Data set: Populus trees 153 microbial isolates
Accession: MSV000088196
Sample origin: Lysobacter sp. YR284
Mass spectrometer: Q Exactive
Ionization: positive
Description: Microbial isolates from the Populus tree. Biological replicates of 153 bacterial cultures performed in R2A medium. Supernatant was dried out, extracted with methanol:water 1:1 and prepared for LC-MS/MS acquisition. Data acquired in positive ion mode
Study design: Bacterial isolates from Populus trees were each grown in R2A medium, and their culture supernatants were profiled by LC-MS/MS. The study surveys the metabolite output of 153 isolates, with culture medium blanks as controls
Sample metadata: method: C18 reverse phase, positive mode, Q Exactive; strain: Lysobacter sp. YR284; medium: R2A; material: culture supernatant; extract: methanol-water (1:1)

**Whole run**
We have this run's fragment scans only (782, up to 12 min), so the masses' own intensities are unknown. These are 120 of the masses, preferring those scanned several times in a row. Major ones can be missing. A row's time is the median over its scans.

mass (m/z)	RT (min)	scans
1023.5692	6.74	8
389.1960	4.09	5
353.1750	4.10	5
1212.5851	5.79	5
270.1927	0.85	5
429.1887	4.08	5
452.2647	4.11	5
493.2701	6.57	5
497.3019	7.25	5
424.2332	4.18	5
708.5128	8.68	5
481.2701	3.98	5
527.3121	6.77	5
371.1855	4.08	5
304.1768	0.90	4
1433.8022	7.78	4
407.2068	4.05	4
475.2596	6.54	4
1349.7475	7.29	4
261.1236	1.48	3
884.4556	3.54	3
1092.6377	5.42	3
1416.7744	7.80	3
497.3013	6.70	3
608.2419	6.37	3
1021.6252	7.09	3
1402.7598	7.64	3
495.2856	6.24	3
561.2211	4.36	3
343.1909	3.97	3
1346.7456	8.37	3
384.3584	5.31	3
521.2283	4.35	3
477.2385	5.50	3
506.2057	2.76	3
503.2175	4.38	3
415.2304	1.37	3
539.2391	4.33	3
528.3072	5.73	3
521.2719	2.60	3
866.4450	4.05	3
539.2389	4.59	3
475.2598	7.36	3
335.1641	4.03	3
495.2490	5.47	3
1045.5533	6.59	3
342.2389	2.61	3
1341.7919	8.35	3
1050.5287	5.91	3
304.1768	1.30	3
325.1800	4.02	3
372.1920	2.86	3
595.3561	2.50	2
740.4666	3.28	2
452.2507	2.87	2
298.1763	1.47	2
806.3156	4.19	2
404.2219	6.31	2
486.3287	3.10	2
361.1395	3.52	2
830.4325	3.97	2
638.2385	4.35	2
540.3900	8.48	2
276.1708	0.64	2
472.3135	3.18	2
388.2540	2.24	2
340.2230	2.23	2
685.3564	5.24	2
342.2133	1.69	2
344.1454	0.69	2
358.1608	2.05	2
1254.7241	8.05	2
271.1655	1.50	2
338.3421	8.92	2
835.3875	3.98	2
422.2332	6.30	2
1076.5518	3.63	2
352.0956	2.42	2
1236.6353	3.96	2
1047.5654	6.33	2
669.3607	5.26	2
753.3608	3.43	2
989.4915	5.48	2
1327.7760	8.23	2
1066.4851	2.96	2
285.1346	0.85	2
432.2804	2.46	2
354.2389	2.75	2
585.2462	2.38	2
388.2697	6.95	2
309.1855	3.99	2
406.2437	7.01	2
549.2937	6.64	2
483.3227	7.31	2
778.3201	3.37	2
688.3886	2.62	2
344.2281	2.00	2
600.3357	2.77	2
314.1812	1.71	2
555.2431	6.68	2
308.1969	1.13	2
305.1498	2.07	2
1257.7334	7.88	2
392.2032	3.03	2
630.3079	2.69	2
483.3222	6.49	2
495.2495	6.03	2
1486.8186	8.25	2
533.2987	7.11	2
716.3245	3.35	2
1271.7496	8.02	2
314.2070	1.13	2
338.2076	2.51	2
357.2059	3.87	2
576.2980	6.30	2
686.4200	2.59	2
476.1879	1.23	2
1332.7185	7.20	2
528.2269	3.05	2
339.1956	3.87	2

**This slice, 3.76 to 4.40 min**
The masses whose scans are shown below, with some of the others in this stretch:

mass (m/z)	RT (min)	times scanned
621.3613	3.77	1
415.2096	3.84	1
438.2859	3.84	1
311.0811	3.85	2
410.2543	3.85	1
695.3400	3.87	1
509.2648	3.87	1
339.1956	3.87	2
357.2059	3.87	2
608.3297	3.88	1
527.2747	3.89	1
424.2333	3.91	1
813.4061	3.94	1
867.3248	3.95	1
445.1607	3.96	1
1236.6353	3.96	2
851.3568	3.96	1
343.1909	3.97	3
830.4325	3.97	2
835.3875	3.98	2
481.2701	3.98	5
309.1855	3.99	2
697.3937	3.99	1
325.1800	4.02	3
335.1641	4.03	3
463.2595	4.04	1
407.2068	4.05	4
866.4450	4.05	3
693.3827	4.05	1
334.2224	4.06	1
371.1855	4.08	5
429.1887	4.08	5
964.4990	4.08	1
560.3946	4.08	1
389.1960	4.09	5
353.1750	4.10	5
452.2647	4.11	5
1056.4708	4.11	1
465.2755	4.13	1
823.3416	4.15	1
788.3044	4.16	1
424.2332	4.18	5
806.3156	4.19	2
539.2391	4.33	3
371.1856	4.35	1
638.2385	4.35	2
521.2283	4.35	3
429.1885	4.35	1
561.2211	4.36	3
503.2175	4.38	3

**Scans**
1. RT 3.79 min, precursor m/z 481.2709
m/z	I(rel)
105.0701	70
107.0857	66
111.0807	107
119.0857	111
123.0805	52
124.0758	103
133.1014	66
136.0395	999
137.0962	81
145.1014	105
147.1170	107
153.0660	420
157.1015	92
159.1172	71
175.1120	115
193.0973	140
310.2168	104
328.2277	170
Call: Composition C28H37N2O5+; not identified further.
Assigned peaks: 105.0701 C8H9+ | 107.0857 C8H11+ | 111.0807 C7H11O+ | 119.0857 C9H11+ | 123.0805 C8H11O+ | 124.0758 C7H10NO+ | 133.1014 C10H13+ | 136.0395 C7H6NO2+ | 137.0962 C9H13O+ | 145.1014 C11H13+ | 147.1170 C11H15+ | 153.0660 C7H9N2O2+ | 157.1015 C12H13+ | 159.1172 C12H15+ | 175.1120 C12H15O+ | 193.0973 C10H13N2O2+ | 310.2168 C21H28NO+ | 328.2277 C21H30NO2+

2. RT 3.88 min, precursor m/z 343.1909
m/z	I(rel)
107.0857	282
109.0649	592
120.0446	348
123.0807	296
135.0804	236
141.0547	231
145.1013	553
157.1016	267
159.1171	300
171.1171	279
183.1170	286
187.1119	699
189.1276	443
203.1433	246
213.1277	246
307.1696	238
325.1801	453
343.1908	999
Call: Composition C21H27O4+; not identified further.
Assigned peaks: 107.0857 C8H11+ | 109.0649 C7H9O+ | 123.0807 C8H11O+ | 135.0804 C9H11O+ | 141.0547 C7H9O3+ | 145.1013 C11H13+ | 157.1016 C12H13+ | 159.1171 C12H15+ | 171.1171 C13H15+ | 183.1170 C14H15+ | 187.1119 C13H15O+ | 189.1276 C13H17O+ | 203.1433 C14H19O+ | 213.1277 C15H17O+ | 307.1696 C21H23O2+ | 325.1801 C21H25O3+ | 343.1908 C21H27O4+ (precursor)

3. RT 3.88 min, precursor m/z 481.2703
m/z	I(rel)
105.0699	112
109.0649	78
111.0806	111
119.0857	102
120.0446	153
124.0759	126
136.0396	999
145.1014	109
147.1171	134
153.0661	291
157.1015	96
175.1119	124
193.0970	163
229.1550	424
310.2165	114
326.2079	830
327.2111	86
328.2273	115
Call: Composition C28H37N2O5+; not identified further.
Assigned peaks: 105.0699 C8H9+ | 109.0649 C7H9O+ | 111.0806 C7H11O+ | 119.0857 C9H11+ | 120.0446 C7H6NO+ | 124.0759 C7H10NO+ | 136.0396 C7H6NO2+ | 145.1014 C11H13+ | 147.1171 C11H15+ | 153.0661 C7H9N2O2+ | 157.1015 C12H13+ | 175.1119 C12H15O+ | 193.0970 C10H13N2O2+ | 229.1550 C11H21N2O3+ | 310.2165 C21H28NO+ | 326.2079 C18H30O5+• | 328.2273 C21H30NO2+

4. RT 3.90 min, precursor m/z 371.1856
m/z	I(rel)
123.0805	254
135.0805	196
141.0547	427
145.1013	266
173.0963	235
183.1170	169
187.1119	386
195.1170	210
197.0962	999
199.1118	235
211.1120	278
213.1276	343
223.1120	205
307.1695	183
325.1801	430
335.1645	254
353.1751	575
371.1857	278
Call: Composition C22H27O5+; not identified further.
Assigned peaks: 123.0805 C8H11O+ | 135.0805 C9H11O+ | 141.0547 C7H9O3+ | 145.1013 C11H13+ | 173.0963 C12H13O+ | 183.1170 C14H15+ | 187.1119 C13H15O+ | 195.1170 C15H15+ | 197.0962 C14H13O+ | 199.1118 C14H15O+ | 211.1120 C15H15O+ | 213.1276 C15H17O+ | 223.1120 C16H15O+ | 307.1695 C21H23O2+ | 325.1801 C21H25O3+ | 335.1645 C22H23O3+ | 353.1751 C22H25O4+ | 371.1857 C22H27O5+ (precursor)

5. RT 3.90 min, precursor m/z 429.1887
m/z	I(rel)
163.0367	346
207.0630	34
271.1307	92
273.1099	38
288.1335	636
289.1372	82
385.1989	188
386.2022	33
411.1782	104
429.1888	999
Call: C22H30NaO7+; most likely C22H30O7 as [M+Na]+. No structure assigned.
Assigned peaks: 163.0367 C7H8NaO3+ | 207.0630 C9H12NaO4+ | 271.1307 C15H20NaO3+ | 273.1099 C14H18NaO4+ | 288.1335 C15H21NaO4+• | 385.1989 C21H30NaO5+ | 411.1782 C22H28NaO6+ | 429.1888 C22H30NaO7+ (precursor)

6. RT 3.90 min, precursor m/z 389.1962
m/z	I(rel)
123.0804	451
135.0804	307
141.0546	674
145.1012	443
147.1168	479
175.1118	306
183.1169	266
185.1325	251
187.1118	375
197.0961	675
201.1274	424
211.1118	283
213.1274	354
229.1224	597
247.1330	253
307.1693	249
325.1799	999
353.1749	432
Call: Composition C22H29O6+; not identified further.
Assigned peaks: 123.0804 C8H11O+ | 135.0804 C9H11O+ | 141.0546 C7H9O3+ | 145.1012 C11H13+ | 147.1168 C11H15+ | 175.1118 C12H15O+ | 183.1169 C14H15+ | 185.1325 C14H17+ | 187.1118 C13H15O+ | 197.0961 C14H13O+ | 201.1274 C14H17O+ | 211.1118 C15H15O+ | 213.1274 C15H17O+ | 229.1224 C15H17O2+ | 247.1330 C15H19O3+ | 307.1693 C21H23O2+ | 325.1799 C21H25O3+ | 353.1749 C22H25O4+

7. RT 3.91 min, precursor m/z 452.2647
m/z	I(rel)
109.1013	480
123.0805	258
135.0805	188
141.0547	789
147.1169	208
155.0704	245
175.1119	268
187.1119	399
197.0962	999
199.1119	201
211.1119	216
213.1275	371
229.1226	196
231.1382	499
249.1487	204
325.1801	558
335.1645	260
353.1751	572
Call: C24H38NO7+; most likely C24H34O7 as [M+NH4]+. No structure assigned.
Assigned peaks: 109.1013 C8H13+ | 123.0805 C8H11O+ | 135.0805 C9H11O+ | 141.0547 C7H9O3+ | 147.1169 C11H15+ | 155.0704 C8H11O3+ | 175.1119 C12H15O+ | 187.1119 C13H15O+ | 197.0962 C14H13O+ | 199.1119 C14H15O+ | 211.1119 C15H15O+ | 213.1275 C15H17O+ | 229.1226 C15H17O2+ | 231.1382 C15H19O2+ | 249.1487 C15H21O3+ | 325.1801 C21H25O3+ | 335.1645 C22H23O3+ | 353.1751 C22H25O4+

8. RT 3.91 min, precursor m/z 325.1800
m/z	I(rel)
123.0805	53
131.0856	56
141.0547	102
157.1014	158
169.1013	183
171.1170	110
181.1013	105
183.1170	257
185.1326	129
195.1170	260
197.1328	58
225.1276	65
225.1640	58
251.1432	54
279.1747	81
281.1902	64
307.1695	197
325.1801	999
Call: Composition C21H25O3+; not identified further.
Assigned peaks: 123.0805 C8H11O+ | 131.0856 C10H11+ | 141.0547 C7H9O3+ | 157.1014 C12H13+ | 169.1013 C13H13+ | 171.1170 C13H15+ | 181.1013 C14H13+ | 183.1170 C14H15+ | 185.1326 C14H17+ | 195.1170 C15H15+ | 197.1328 C15H17+ | 225.1276 C16H17O+ | 225.1640 C17H21+ | 251.1432 C18H19O+ | 279.1747 C20H23O+ | 281.1902 C20H25O+ | 307.1695 C21H23O2+ | 325.1801 C21H25O3+ (precursor)

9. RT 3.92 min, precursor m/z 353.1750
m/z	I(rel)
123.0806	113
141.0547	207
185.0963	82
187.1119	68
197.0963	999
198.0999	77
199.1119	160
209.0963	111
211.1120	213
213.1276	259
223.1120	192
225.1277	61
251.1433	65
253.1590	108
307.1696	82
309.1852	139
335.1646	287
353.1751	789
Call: Composition C22H25O4+; not identified further.
Assigned peaks: 123.0806 C8H11O+ | 141.0547 C7H9O3+ | 185.0963 C13H13O+ | 187.1119 C13H15O+ | 197.0963 C14H13O+ | 199.1119 C14H15O+ | 209.0963 C15H13O+ | 211.1120 C15H15O+ | 213.1276 C15H17O+ | 223.1120 C16H15O+ | 225.1277 C16H17O+ | 251.1433 C18H19O+ | 253.1590 C18H21O+ | 307.1696 C21H23O2+ | 309.1852 C21H25O2+ | 335.1646 C22H23O3+ | 353.1751 C22H25O4+ (precursor)

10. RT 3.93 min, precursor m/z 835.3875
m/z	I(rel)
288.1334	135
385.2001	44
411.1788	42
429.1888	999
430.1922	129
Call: Ion formula probably C44H60NaO14+.
Assigned peaks: 288.1334 C15H21NaO4+• | 411.1788 C22H28NaO6+ | 429.1888 C22H30NaO7+

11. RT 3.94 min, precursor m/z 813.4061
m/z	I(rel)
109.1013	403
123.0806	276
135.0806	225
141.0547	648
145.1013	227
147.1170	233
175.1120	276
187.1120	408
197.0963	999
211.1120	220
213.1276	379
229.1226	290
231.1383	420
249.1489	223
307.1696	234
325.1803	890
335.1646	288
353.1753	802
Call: Ion formula probably C44H61O14+.
Assigned peaks: 109.1013 C8H13+ | 123.0806 C8H11O+ | 135.0806 C9H11O+ | 141.0547 C7H9O3+ | 145.1013 C11H13+ | 147.1170 C11H15+ | 175.1120 C12H15O+ | 187.1120 C13H15O+ | 197.0963 C14H13O+ | 211.1120 C15H15O+ | 213.1276 C15H17O+ | 229.1226 C15H17O2+ | 231.1383 C15H19O2+ | 249.1489 C15H21O3+ | 307.1696 C21H23O2+ | 325.1803 C21H25O3+ | 335.1646 C22H23O3+ | 353.1753 C22H25O4+

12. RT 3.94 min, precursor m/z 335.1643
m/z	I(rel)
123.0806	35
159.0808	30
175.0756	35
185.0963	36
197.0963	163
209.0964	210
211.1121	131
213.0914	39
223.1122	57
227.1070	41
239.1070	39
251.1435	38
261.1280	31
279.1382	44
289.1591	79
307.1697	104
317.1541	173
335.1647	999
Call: Composition C22H23O3+; not identified further.
Assigned peaks: 123.0806 C8H11O+ | 159.0808 C11H11O+ | 175.0756 C11H11O2+ | 185.0963 C13H13O+ | 197.0963 C14H13O+ | 209.0964 C15H13O+ | 211.1121 C15H15O+ | 213.0914 C14H13O2+ | 223.1122 C16H15O+ | 227.1070 C15H15O2+ | 239.1070 C16H15O2+ | 251.1435 C18H19O+ | 261.1280 C19H17O+ | 279.1382 C19H19O2+ | 289.1591 C21H21O+ | 307.1697 C21H23O2+ | 317.1541 C22H21O2+ | 335.1647 C22H23O3+ (precursor)

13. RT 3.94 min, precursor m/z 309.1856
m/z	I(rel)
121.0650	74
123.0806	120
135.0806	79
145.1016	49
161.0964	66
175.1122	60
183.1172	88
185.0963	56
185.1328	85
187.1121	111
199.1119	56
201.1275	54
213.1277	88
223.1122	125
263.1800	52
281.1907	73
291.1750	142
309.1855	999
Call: Composition C21H25O2+; not identified further.
Assigned peaks: 121.0650 C8H9O+ | 123.0806 C8H11O+ | 135.0806 C9H11O+ | 145.1016 C11H13+ | 161.0964 C11H13O+ | 175.1122 C12H15O+ | 183.1172 C14H15+ | 185.0963 C13H13O+ | 185.1328 C14H17+ | 187.1121 C13H15O+ | 199.1119 C14H15O+ | 201.1275 C14H17O+ | 213.1277 C15H17O+ | 223.1122 C16H15O+ | 263.1800 C20H23+ | 281.1907 C20H25O+ | 291.1750 C21H23O+ | 309.1855 C21H25O2+ (precursor)

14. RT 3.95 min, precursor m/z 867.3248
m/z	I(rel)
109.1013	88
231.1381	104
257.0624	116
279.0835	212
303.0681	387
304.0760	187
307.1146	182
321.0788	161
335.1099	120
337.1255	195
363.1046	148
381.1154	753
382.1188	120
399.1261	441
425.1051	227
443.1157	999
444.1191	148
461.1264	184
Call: Ion formula probably C40H52N4NaO16+. This ion alone may not settle the call.
Assigned peaks: 109.1013 C8H13+ | 231.1381 C15H19O2+

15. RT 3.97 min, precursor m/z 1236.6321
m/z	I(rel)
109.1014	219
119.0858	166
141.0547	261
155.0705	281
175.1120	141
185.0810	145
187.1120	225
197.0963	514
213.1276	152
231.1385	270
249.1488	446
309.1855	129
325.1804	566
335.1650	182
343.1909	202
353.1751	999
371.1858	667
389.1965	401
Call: Low-mass fragments fit 155.0705 C8H11O3+, 141.0547 C7H9O3+, 119.0858 C9H11+, 109.1014 C8H13+.

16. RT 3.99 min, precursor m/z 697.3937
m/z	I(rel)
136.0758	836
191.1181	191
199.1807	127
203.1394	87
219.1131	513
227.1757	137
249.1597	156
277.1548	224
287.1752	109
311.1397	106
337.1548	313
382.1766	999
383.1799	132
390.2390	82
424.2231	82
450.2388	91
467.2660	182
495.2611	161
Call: Low-mass fragments fit 136.0758 C8H10NO+.

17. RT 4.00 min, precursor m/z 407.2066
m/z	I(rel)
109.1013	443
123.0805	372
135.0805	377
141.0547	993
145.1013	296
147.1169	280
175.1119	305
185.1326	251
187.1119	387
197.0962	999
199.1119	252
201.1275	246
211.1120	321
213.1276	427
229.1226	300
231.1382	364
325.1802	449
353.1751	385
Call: Comes out with scan 5, and the two masses fit one molecule, C22H30O7, as [M+Na]+ there and [M+H]+ here. That would make the ion C22H31O7+.
Assigned peaks: 109.1013 C8H13+ | 123.0805 C8H11O+ | 135.0805 C9H11O+ | 141.0547 C7H9O3+ | 145.1013 C11H13+ | 147.1169 C11H15+ | 175.1119 C12H15O+ | 185.1326 C14H17+ | 187.1119 C13H15O+ | 197.0962 C14H13O+ | 199.1119 C14H15O+ | 201.1275 C14H17O+ | 211.1120 C15H15O+ | 213.1276 C15H17O+ | 229.1226 C15H17O2+ | 231.1382 C15H19O2+ | 325.1802 C21H25O3+ | 353.1751 C22H25O4+

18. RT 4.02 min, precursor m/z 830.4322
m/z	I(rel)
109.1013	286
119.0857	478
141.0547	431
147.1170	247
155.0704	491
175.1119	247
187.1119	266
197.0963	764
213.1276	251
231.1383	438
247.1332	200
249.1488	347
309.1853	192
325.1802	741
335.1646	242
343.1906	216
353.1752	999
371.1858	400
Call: Ion formula probably C44H64NO14+. This ion alone may not settle the call.
Assigned peaks: 109.1013 C8H13+ | 119.0857 C9H11+ | 141.0547 C7H9O3+ | 147.1170 C11H15+ | 155.0704 C8H11O3+ | 175.1119 C12H15O+ | 187.1119 C13H15O+ | 197.0963 C14H13O+ | 213.1276 C15H17O+ | 231.1383 C15H19O2+ | 247.1332 C15H19O3+ | 249.1488 C15H21O3+ | 309.1853 C21H25O2+ | 325.1802 C21H25O3+ | 335.1646 C22H23O3+ | 343.1906 C21H27O4+ | 353.1752 C22H25O4+ | 371.1858 C22H27O5+

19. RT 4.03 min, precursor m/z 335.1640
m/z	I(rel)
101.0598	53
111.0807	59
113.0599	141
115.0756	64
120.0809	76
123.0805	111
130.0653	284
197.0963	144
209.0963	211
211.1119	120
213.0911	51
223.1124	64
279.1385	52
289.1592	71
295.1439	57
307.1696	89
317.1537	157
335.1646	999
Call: Precursor loses H2O to 317.1537, CO to 307.1696, CH2O2 to 289.1592. Low-mass fragments fit 130.0653 C9H8N+, 123.0805 C8H11O+, 120.0809 C8H10N+, 115.0756 C6H11O2+, 113.0599 C6H9O2+, 111.0807 C7H11O+, 101.0598 C5H9O2+. Tentative formulas, best first: C14H27N2O5S+ 0.20.

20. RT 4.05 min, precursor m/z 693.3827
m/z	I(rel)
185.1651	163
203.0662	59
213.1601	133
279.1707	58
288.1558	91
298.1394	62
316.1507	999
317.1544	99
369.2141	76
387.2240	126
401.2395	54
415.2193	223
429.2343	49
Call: Ion formula probably C33H53N6O10+.
Assigned peaks: 185.1651 C10H21N2O+ | 203.0662 C7H11N2O5+ | 213.1601 C11H21N2O2+ | 279.1707 C15H23N2O3+ | 288.1558 C12H22N3O5+ | 298.1394 C13H20N3O5+ | 316.1507 C13H22N3O6+ | 369.2141 C17H29N4O5+ | 415.2193 C18H31N4O7+ | 429.2343 C19H33N4O7+

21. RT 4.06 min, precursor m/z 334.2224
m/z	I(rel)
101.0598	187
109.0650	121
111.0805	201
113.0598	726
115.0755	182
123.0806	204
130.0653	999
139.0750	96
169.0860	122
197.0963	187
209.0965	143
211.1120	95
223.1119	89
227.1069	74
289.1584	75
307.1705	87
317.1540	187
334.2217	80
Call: Ion formula probably C16H32NO6+. A better scan would help confirm this.
Assigned peaks: 101.0598 C5H9O2+ | 109.0650 C7H9O+ | 111.0805 C7H11O+ | 113.0598 C6H9O2+ | 115.0755 C6H11O2+ | 123.0806 C8H11O+ | 139.0750 C8H11O2+ | 169.0860 C9H13O3+ | 334.2217 C16H32NO6+ (precursor)

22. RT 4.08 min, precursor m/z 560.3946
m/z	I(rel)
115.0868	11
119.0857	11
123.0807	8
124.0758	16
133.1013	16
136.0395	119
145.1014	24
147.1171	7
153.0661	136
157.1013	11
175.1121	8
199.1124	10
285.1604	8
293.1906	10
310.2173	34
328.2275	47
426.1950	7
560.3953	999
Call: Low-mass fragments fit 157.1013 C12H13+, 153.0661 C7H9N2O2+, 147.1171 C11H15+, 145.1014 C11H13+, 133.1013 C10H13+, 124.0758 C7H10NO+, 123.0807 C8H11O+, 119.0857 C9H11+, 115.0868 C5H11N2O+.

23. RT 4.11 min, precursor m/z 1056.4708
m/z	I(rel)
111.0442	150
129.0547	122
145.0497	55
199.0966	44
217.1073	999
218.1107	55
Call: Low-mass fragments fit 145.0497 C6H9O4+, 129.0547 C6H9O3+, 111.0442 C6H7O2+.

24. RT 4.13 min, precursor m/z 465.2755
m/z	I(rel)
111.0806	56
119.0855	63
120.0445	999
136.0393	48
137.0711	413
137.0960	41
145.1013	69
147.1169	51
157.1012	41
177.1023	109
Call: Ion formula probably C28H37N2O4+.
Assigned peaks: 111.0806 C7H11O+ | 119.0855 C9H11+ | 120.0445 C7H6NO+ | 136.0393 C7H6NO2+ | 137.0711 C7H9N2O+ | 137.0960 C9H13O+ | 145.1013 C11H13+ | 147.1169 C11H15+ | 157.1012 C12H13+ | 177.1023 C10H13N2O+

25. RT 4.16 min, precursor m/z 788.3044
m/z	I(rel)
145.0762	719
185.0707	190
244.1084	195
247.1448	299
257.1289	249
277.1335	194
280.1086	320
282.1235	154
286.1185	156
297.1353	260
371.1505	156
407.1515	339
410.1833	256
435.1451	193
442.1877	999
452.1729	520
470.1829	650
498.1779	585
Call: Low-mass fragments fit 145.0762 C9H9N2+.

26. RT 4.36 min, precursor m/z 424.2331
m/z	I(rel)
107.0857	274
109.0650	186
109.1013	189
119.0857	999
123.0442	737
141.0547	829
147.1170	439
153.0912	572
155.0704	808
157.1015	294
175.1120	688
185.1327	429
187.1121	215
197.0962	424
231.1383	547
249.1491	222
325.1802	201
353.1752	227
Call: C22H34NO7+; most likely C22H30O7 as [M+NH4]+. No structure assigned.
Assigned peaks: 107.0857 C8H11+ | 109.0650 C7H9O+ | 109.1013 C8H13+ | 119.0857 C9H11+ | 123.0442 C7H7O2+ | 141.0547 C7H9O3+ | 147.1170 C11H15+ | 153.0912 C9H13O2+ | 155.0704 C8H11O3+ | 157.1015 C12H13+ | 175.1120 C12H15O+ | 185.1327 C14H17+ | 187.1121 C13H15O+ | 197.0962 C14H13O+ | 231.1383 C15H19O2+ | 249.1491 C15H21O3+ | 325.1802 C21H25O3+ | 353.1752 C22H25O4+

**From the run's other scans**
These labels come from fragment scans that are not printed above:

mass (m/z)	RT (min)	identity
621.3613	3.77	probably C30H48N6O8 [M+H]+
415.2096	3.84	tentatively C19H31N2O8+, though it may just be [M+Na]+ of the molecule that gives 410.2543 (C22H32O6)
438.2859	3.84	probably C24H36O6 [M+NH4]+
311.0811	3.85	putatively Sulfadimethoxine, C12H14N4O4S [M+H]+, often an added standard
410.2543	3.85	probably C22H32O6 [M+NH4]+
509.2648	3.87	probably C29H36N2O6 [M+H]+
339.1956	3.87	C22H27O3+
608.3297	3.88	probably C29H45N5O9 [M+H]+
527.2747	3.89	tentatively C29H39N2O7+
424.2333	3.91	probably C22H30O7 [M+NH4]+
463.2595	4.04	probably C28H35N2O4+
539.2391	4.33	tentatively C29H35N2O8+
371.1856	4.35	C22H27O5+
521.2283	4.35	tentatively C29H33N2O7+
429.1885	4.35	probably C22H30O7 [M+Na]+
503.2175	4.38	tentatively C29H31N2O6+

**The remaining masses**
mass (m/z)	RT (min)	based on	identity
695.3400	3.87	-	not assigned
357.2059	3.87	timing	probably [M+H-2H2O]+ of the molecule that gives 410.2543 (C22H32O6)
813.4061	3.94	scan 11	tentatively C44H61O14+
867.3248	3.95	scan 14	tentatively C40H52N4NaO16+
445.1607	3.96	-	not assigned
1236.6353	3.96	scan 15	not assigned
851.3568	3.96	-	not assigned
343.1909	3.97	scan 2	C21H27O4+
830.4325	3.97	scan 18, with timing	probably [2M+NH4]+ of the molecule that gives 407.2068 (C22H30O7)
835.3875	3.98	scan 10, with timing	probably [2M+Na]+ of the molecule that gives 407.2068 (C22H30O7)
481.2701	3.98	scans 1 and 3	C28H37N2O5+
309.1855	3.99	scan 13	C21H25O2+
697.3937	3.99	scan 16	not assigned
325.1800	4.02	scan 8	C21H25O3+
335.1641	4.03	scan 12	C22H23O3+
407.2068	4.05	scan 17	probably C22H30O7 [M+H]+
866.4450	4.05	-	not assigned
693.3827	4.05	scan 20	tentatively C33H53N6O10+
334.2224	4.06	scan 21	tentatively C16H32NO6+
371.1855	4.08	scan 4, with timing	probably [M+H-2H2O]+ of the molecule that gives 407.2068 (C22H30O7)
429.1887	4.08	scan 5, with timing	probably [M+Na]+ of the molecule that gives 407.2068 (C22H30O7)
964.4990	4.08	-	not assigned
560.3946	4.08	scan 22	not assigned
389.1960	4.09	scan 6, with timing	probably [M+H-H2O]+ of the molecule that gives 407.2068 (C22H30O7)
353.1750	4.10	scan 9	C22H25O4+
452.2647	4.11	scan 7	probably C24H34O7 [M+NH4]+
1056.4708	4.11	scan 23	not assigned
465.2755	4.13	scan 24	tentatively C28H37N2O4+
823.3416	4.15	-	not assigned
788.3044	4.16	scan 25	not assigned
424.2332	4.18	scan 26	probably C22H30O7 [M+NH4]+
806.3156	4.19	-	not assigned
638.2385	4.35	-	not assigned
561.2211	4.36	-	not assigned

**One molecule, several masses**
- At 3.85 min, 2 masses probably come from one molecule, C22H32O6: 410.2543 [M+NH4]+ and 357.2059 [M+H-2H2O]+.
- At 4.05 min, 6 masses probably come from one molecule, C22H30O7: 407.2068 [M+H]+, 429.1887 [M+Na]+, 389.1960 [M+H-H2O]+, 371.1855 [M+H-2H2O]+, 835.3875 [2M+Na]+ and 830.4325 [2M+NH4]+.